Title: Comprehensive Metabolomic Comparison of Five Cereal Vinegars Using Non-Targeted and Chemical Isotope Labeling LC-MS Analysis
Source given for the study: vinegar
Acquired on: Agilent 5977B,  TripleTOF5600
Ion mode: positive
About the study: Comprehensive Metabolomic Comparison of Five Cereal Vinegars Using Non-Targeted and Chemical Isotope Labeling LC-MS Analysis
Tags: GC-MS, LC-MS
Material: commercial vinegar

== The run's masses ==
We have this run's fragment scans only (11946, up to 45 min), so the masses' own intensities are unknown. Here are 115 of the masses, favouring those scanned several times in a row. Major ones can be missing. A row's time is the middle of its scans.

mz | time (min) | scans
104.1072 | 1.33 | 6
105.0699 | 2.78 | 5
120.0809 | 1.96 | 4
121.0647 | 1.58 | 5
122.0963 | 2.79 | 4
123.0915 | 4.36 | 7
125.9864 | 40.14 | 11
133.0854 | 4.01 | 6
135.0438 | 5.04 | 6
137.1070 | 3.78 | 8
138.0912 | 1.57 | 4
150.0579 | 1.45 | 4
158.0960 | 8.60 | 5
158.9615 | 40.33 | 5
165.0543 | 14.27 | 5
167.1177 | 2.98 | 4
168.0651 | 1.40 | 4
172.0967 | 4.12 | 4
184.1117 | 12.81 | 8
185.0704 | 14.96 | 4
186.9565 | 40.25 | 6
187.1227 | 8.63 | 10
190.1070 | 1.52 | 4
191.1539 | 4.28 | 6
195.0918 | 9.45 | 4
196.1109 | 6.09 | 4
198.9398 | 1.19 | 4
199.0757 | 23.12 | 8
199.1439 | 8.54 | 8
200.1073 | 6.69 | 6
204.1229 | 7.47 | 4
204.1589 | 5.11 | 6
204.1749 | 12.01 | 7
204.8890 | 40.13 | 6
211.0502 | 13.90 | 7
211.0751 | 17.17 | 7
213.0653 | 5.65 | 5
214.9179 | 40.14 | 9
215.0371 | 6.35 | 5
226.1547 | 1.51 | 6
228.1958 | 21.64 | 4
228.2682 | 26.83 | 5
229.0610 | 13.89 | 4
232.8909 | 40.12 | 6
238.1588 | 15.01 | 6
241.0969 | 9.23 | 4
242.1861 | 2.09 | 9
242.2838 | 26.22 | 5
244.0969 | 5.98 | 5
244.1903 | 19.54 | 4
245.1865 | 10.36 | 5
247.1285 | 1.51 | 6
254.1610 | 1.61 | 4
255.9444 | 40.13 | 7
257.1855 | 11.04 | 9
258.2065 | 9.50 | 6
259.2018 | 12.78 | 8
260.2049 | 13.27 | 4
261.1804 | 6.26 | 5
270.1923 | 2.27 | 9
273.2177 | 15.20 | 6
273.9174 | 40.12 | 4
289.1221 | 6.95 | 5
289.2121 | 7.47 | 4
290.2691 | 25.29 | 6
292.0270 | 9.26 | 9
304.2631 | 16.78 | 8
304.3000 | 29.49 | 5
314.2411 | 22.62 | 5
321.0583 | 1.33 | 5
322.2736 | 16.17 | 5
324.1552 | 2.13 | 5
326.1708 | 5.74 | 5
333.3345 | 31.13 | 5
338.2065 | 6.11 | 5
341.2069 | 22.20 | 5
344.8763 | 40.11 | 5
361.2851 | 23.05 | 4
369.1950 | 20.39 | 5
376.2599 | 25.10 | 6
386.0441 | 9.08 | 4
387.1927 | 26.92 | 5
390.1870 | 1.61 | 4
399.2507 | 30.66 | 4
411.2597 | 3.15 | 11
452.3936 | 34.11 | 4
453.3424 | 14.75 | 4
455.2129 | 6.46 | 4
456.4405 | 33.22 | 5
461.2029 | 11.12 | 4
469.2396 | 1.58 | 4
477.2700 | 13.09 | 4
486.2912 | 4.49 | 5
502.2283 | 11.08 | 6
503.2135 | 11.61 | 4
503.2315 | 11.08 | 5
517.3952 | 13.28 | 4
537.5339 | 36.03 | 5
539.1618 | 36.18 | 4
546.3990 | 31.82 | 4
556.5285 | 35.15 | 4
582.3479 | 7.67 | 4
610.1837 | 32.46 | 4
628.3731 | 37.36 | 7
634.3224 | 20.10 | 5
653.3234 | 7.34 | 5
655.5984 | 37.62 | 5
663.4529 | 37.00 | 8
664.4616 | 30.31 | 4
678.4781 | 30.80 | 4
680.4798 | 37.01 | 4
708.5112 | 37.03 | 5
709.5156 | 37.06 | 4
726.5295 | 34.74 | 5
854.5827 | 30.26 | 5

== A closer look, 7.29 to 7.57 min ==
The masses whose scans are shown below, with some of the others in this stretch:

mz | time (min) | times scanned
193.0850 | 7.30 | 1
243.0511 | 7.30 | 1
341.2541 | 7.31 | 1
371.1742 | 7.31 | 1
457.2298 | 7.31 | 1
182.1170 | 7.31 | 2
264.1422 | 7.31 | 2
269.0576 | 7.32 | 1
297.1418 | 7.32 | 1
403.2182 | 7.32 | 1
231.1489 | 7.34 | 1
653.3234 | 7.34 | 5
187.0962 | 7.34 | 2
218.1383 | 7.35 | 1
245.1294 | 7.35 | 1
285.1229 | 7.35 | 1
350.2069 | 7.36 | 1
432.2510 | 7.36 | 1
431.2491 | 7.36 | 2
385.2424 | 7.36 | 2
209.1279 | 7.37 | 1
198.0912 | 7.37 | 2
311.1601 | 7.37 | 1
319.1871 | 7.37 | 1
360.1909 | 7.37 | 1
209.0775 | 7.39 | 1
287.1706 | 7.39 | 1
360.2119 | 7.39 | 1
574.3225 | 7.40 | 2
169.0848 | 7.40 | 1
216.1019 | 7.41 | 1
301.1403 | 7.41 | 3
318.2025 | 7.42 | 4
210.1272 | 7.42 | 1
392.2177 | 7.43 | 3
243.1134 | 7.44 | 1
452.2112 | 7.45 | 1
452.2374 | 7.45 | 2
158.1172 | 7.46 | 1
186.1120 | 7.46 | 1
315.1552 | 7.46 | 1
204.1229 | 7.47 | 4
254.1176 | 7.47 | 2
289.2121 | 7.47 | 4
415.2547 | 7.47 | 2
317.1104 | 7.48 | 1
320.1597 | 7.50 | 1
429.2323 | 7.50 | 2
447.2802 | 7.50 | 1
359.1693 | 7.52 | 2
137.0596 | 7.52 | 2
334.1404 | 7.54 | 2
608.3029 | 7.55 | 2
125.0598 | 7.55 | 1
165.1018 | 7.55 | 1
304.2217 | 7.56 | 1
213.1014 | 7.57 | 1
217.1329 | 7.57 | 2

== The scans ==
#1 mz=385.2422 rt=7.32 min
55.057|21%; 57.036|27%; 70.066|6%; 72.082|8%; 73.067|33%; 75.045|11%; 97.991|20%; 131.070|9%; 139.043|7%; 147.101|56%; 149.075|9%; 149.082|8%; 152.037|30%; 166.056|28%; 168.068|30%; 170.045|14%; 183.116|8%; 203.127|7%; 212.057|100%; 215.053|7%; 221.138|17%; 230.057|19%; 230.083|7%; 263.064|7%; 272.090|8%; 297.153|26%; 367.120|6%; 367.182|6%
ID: Fragments with one fitting formula: 75.045 C3H7O2+, 70.066 C4H8N+. Formula: undetermined. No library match.

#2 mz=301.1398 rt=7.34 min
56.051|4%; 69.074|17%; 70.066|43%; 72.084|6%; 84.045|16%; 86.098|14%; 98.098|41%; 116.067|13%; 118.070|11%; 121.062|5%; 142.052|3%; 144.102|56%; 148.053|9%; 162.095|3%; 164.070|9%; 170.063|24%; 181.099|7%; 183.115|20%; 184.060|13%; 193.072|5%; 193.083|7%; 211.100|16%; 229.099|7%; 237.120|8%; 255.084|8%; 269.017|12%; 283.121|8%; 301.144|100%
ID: Fragments with one fitting formula: 84.045 C4H6NO+, 70.066 C4H8N+. Often a marker: 84.045 (glutamate or glutamine fragment), 70.066 (proline immonium); isomers are possible. Formula: undetermined. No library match.

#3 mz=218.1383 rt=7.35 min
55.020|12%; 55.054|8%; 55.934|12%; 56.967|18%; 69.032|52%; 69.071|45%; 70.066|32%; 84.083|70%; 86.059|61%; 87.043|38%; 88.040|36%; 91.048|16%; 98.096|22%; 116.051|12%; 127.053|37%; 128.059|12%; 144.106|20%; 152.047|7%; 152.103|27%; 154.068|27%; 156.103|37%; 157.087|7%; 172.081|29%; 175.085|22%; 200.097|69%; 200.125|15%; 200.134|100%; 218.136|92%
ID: Fragments with one fitting formula: 156.103 C8H14NO2+, 98.096 C6H12N+, 88.040 C3H6NO2+, 87.043 C4H7O2+, 86.059 C4H8NO+, 70.066 C4H8N+, 69.071 C5H9+, 55.054 C4H7+. Often a marker: 70.066 (proline immonium); isomers are possible. Formula: undetermined. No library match.

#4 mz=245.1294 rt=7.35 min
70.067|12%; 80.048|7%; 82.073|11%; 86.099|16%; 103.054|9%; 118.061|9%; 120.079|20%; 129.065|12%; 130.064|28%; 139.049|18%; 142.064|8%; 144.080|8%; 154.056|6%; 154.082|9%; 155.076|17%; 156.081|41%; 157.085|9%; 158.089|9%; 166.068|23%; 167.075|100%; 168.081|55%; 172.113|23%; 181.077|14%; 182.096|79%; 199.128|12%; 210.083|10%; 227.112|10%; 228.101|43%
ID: Ion C14H17N2O2+, likely [M+H]+ of C14H16N2O2; structure open.
Annotated peaks:
228.101 C14H14NO2+
182.096 C13H12N+
181.077 C12H9N2+
172.113 C12H14N+
168.081 C12H10N+
167.075 C12H9N+•
156.081 C11H10N+
129.065 C5H9N2O2+
103.054 C8H7+

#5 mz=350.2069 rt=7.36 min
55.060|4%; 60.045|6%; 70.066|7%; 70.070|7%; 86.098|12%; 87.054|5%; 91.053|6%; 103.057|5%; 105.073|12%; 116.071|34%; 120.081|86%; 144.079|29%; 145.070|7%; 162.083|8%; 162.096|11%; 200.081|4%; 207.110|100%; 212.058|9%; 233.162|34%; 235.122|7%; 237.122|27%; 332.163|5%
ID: Tentative composition C18H28N3O4+.
Annotated peaks:
235.122 C16H15N2+
120.081 C8H10N+
116.071 C5H10NO2+
70.066 C4H8N+
60.045 C2H6NO+
Possible structures for C18H27N3O4 [M+H]+ (probability):
Leu-Phe-Ala, CC(C)CC(N)C(=O)NC(Cc1ccccc1)C(=O)NC(C)C(=O)O, p=0.19
Phe-Leu-Ala, CC(C)CC(NC(=O)C(N)Cc1ccccc1)C(=O)NC(C)C(=O)O, p=0.09
not listed, p=0.72

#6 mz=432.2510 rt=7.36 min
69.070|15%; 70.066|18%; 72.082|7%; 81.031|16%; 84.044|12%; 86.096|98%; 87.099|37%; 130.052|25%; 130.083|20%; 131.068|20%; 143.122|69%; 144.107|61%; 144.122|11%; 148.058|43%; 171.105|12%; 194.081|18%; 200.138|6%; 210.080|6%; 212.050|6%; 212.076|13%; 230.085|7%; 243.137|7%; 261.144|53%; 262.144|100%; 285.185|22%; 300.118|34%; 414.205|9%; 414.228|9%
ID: Ion C19H35N4O7+, likely [M+H]+ of C19H34N4O7; structure open. What was isolated is the M+1 isotope of that ion.

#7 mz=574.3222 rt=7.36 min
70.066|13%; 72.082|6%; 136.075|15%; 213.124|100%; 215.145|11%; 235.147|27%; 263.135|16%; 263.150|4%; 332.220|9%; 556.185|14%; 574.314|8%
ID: Ion C29H44N5O7+, likely [M+H]+ of C29H43N5O7; structure open. Class: Polypeptides.
Annotated peaks:
332.220 C15H30N3O5+
263.135 C9H19N4O5+
235.147 C18H19+
215.145 C15H19O+
213.124 C10H17N2O3+
136.075 C6H8N4+•
70.066 C4H8N+

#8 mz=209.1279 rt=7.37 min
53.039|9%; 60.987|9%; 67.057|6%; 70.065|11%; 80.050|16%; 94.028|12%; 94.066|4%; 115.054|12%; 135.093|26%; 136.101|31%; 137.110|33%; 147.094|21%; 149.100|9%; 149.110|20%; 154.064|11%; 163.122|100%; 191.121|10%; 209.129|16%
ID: The ion is C11H17N2O2+.

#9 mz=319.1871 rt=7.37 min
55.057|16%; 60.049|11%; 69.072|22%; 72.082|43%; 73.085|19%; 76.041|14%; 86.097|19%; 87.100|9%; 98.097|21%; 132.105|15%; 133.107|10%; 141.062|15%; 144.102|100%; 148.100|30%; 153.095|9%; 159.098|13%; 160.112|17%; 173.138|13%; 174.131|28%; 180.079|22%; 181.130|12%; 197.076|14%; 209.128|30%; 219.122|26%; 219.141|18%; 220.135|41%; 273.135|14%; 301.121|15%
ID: Fragments with one fitting formula: 160.112 C11H14N+, 98.097 C6H12N+, 86.097 C5H12N+, 72.082 C4H10N+. Often a marker: 86.097 (leucine or isoleucine immonium); isomers are possible. Formula: undetermined. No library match.

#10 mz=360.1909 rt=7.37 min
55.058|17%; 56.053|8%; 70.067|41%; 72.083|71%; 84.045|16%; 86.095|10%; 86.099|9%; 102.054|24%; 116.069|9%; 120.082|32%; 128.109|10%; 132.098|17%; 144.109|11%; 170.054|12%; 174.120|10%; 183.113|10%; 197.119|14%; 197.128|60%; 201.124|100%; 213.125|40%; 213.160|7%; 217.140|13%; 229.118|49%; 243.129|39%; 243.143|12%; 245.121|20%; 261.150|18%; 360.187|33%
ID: Fragments with one fitting formula: 120.082 C8H10N+, 84.045 C4H6NO+. Often a marker: 120.082 (phenylalanine immonium), 84.045 (glutamate or glutamine fragment); isomers are possible. Formula: undetermined. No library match.

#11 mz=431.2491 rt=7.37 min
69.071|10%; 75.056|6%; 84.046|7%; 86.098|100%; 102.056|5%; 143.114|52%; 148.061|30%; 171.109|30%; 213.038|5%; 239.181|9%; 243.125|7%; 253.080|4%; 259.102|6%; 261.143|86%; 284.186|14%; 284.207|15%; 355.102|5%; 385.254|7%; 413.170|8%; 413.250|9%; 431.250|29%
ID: Fragments with one fitting formula: 86.098 C5H12N+, 75.056 C2H7N2O+, 69.071 C5H9+. Often a marker: 86.098 (leucine or isoleucine immonium); isomers are possible. Formula: undetermined. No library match.

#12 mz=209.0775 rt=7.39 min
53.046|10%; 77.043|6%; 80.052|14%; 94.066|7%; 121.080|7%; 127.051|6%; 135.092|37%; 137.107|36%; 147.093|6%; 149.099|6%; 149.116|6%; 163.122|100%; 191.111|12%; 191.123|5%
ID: The ion is C9H14NaO4+. This ion alone may not settle the call. Much of the strong signal is not assigned to this ion.

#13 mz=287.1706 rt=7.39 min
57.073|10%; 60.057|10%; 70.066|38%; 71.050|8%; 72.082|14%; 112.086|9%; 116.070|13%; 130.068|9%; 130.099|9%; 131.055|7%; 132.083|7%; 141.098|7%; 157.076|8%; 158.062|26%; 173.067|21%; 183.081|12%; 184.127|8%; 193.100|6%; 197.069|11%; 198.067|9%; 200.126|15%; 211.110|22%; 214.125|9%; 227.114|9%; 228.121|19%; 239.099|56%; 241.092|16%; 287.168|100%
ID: Fragments with one fitting formula: 71.050 C4H7O+, 70.066 C4H8N+. Often a marker: 70.066 (proline immonium); isomers are possible. Formula: undetermined. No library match.

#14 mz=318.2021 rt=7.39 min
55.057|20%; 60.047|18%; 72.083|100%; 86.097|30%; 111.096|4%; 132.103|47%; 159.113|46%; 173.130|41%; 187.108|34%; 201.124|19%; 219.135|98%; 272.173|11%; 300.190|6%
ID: Ion C14H28N3O5+, likely [M+H]+ of C14H27N3O5; structure open.
Annotated peaks:
219.135 C9H19N2O4+
201.124 C9H17N2O3+
187.108 C8H15N2O3+
173.130 C8H17N2O2+
159.113 C7H15N2O2+
132.103 C6H14NO2+
86.097 C5H12N+

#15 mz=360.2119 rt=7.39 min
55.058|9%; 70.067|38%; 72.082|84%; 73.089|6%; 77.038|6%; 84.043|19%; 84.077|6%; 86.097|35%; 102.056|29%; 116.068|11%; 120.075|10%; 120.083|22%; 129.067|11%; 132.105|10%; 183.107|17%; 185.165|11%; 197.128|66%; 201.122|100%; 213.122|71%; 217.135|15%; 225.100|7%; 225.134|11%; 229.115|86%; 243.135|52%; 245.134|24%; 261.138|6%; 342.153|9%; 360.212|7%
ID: The ion is C16H30N3O6+. This scan alone may not settle the call.

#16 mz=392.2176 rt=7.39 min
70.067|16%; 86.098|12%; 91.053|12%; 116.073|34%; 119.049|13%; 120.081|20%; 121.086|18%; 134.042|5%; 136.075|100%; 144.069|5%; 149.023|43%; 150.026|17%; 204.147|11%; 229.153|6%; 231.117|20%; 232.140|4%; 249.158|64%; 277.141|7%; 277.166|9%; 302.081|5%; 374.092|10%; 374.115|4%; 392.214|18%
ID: The ion is C20H30N3O5+. Class: Carboxylic acids and derivatives.
Annotated peaks:
392.214 C20H30N3O5+ precursor
231.117 C18H15+
149.023 C8H5O3+
121.086 C5H13O3+
120.081 C8H10N+
119.049 C8H7O+
91.053 C7H7+

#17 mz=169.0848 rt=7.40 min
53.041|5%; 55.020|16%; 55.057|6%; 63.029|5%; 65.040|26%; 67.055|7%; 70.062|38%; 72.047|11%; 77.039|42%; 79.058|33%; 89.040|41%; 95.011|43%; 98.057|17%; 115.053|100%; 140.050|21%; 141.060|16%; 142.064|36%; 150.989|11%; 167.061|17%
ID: Precursor loses 3 H2O to 115.053. Fragments with one fitting formula: 77.039 C6H5+. Formula: undetermined. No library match.

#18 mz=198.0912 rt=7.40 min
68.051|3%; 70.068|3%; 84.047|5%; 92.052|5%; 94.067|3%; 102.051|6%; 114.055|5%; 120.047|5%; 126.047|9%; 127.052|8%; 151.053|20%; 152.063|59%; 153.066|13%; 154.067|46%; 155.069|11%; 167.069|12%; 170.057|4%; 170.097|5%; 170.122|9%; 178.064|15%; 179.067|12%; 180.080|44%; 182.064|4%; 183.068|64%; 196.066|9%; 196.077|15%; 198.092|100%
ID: The ion is C13H12NO+. This ion alone may not settle the call.

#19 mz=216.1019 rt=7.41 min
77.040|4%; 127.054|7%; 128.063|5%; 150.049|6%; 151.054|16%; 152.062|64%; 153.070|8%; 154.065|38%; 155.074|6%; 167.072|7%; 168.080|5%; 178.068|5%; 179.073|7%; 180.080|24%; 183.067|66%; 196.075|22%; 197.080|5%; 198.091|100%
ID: Ion C13H14NO2+, likely [M+H]+ of C13H13NO2; structure open.
Annotated peaks:
198.091 C13H12NO+
168.080 C12H10N+
154.065 C11H8N+
153.070 C12H9+
152.062 C12H8+•
151.054 C12H7+
127.054 C10H7+
77.040 C6H5+

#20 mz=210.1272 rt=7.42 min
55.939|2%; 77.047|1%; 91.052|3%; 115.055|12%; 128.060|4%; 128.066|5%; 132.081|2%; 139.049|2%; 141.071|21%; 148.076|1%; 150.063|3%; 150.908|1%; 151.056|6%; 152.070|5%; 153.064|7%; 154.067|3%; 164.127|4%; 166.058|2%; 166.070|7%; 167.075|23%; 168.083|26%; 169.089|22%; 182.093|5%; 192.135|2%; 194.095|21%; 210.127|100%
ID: Tentative composition C15H16N+. This spectrum alone may not be enough to confirm it.

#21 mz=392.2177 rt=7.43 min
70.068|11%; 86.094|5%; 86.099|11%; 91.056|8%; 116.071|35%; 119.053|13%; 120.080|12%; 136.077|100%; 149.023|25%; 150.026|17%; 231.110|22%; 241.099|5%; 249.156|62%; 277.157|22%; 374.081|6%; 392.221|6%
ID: Ion C20H30N3O5+, likely [M+H]+ of C20H29N3O5; structure open.
Annotated peaks:
392.221 C20H30N3O5+ precursor
277.157 C15H21N2O3+
149.023 C8H5O3+
136.077 C8H10NO+
120.080 C8H10N+
116.071 C5H10NO2+
Possible structures for C20H29N3O5 [M+H]+ (probability):
Leu-Tyr-Pro, CC(C)CC(N)C(=O)NC(Cc1ccc(O)cc1)C(=O)N1CCCC1C(=O)O, p=0.20
Ile-Tyr-Pro, CCC(C)C(N)C(=O)NC(Cc1ccc(O)cc1)C(=O)N1CCCC1C(=O)O, p=0.11
not listed, p=0.69

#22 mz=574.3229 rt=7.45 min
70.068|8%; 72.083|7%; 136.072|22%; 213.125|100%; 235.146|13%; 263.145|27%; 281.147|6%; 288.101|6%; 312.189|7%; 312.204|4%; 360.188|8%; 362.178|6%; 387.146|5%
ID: Ion C29H44N5O7+, likely [M+H]+ of C29H43N5O7; structure open.
Annotated peaks:
387.146 C21H23O7+
360.188 C14H26N5O6+
312.189 C10H26N5O6+
281.147 C9H21N4O6+
263.145 C19H19O+
235.146 C13H19N2O2+
213.125 C10H17N2O3+
136.072 C3H10N3O3+

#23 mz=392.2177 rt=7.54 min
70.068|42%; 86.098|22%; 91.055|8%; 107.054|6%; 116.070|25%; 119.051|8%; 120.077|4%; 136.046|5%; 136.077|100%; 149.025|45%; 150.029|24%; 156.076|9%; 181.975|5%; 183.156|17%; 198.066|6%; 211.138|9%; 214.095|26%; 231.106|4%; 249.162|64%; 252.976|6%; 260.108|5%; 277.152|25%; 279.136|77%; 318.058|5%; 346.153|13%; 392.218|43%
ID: Tentative composition C20H30N3O5+.
Annotated peaks:
392.218 C20H30N3O5+ precursor
346.153 C18H22N2O5+•
279.136 C14H19N2O4+
260.108 C18H14NO+
249.162 C14H21N2O2+
214.095 C9H14N2O4+•
198.066 C11H8N3O+
156.076 C6H10N3O2+
150.029 C6H4N3O2+
136.077 C8H10NO+
120.077 C3H10N3O2+
119.051 C8H7O+
91.055 C7H7+
Possible structures for C20H29N3O5 [M+H]+ (probability):
Leu-Tyr-Pro, CC(C)CC(N)C(=O)NC(Cc1ccc(O)cc1)C(=O)N1CCCC1C(=O)O, p=0.17
Ile-Tyr-Pro, CCC(C)C(N)C(=O)NC(Cc1ccc(O)cc1)C(=O)N1CCCC1C(=O)O, p=0.12
Tyr-Leu-Pro, CC(C)CC(NC(=O)C(N)Cc1ccc(O)cc1)C(=O)N1CCCC1C(=O)O, p=0.10
Tyr-Ile-Pro, CCC(C)C(NC(=O)C(N)Cc1ccc(O)cc1)C(=O)N1CCCC1C(=O)O, p=0.08
not listed, p=0.53

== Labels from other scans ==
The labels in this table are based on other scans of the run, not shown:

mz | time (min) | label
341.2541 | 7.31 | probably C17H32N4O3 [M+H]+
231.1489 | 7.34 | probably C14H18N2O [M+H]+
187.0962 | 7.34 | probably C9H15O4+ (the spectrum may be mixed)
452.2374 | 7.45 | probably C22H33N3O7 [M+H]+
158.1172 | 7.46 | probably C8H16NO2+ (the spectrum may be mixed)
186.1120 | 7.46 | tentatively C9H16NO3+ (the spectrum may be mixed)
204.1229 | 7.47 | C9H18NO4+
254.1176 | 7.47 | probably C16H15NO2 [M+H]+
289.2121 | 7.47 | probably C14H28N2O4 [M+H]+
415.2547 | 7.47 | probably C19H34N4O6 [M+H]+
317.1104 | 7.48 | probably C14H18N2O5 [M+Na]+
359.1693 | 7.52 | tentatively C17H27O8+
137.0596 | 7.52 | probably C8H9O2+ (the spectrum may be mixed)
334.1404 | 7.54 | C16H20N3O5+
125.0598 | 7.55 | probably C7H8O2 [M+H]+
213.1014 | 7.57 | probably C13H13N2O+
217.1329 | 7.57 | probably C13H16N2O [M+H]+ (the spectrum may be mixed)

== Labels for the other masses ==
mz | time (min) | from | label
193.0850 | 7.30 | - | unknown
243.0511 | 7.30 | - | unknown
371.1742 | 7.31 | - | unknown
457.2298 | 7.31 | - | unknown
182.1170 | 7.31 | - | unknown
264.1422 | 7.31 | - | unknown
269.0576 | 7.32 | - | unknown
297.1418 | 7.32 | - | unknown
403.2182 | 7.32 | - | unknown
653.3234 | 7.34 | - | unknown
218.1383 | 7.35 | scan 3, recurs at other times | unknown (perhaps background, or a peak's tail)
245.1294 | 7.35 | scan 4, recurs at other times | probably C14H16N2O2 [M+H]+ (perhaps background, or a peak's tail)
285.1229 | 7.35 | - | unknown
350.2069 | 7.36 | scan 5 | tentatively C18H28N3O4+
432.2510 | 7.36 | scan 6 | perhaps an isotope peak of C19H35N4O7+
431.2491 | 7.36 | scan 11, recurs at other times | unknown (perhaps background, or a peak's tail)
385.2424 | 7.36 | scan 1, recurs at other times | unknown (perhaps background, or a peak's tail)
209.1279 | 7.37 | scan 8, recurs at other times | probably C11H17N2O2+ (perhaps background, or a peak's tail)
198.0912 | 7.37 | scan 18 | probably C13H12NO+
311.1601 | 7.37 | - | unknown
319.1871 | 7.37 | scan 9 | unknown
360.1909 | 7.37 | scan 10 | unknown
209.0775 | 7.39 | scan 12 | probably C9H14NaO4+ (the spectrum may be mixed)
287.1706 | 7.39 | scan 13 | unknown
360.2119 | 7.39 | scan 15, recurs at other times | probably C16H30N3O6+ (perhaps background, or a peak's tail)
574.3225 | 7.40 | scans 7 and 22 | probably C29H43N5O7 [M+H]+
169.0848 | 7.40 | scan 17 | unknown
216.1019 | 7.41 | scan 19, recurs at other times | probably C13H13NO2 [M+H]+ (perhaps background, or a peak's tail)
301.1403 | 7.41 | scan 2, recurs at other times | unknown (perhaps background, or a peak's tail)
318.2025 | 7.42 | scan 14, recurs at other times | probably C14H27N3O5 [M+H]+ (perhaps background, or a peak's tail)
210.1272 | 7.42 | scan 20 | tentatively C15H16N+
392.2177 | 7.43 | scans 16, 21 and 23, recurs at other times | probably C20H29N3O5 [M+H]+ (perhaps background, or a peak's tail)
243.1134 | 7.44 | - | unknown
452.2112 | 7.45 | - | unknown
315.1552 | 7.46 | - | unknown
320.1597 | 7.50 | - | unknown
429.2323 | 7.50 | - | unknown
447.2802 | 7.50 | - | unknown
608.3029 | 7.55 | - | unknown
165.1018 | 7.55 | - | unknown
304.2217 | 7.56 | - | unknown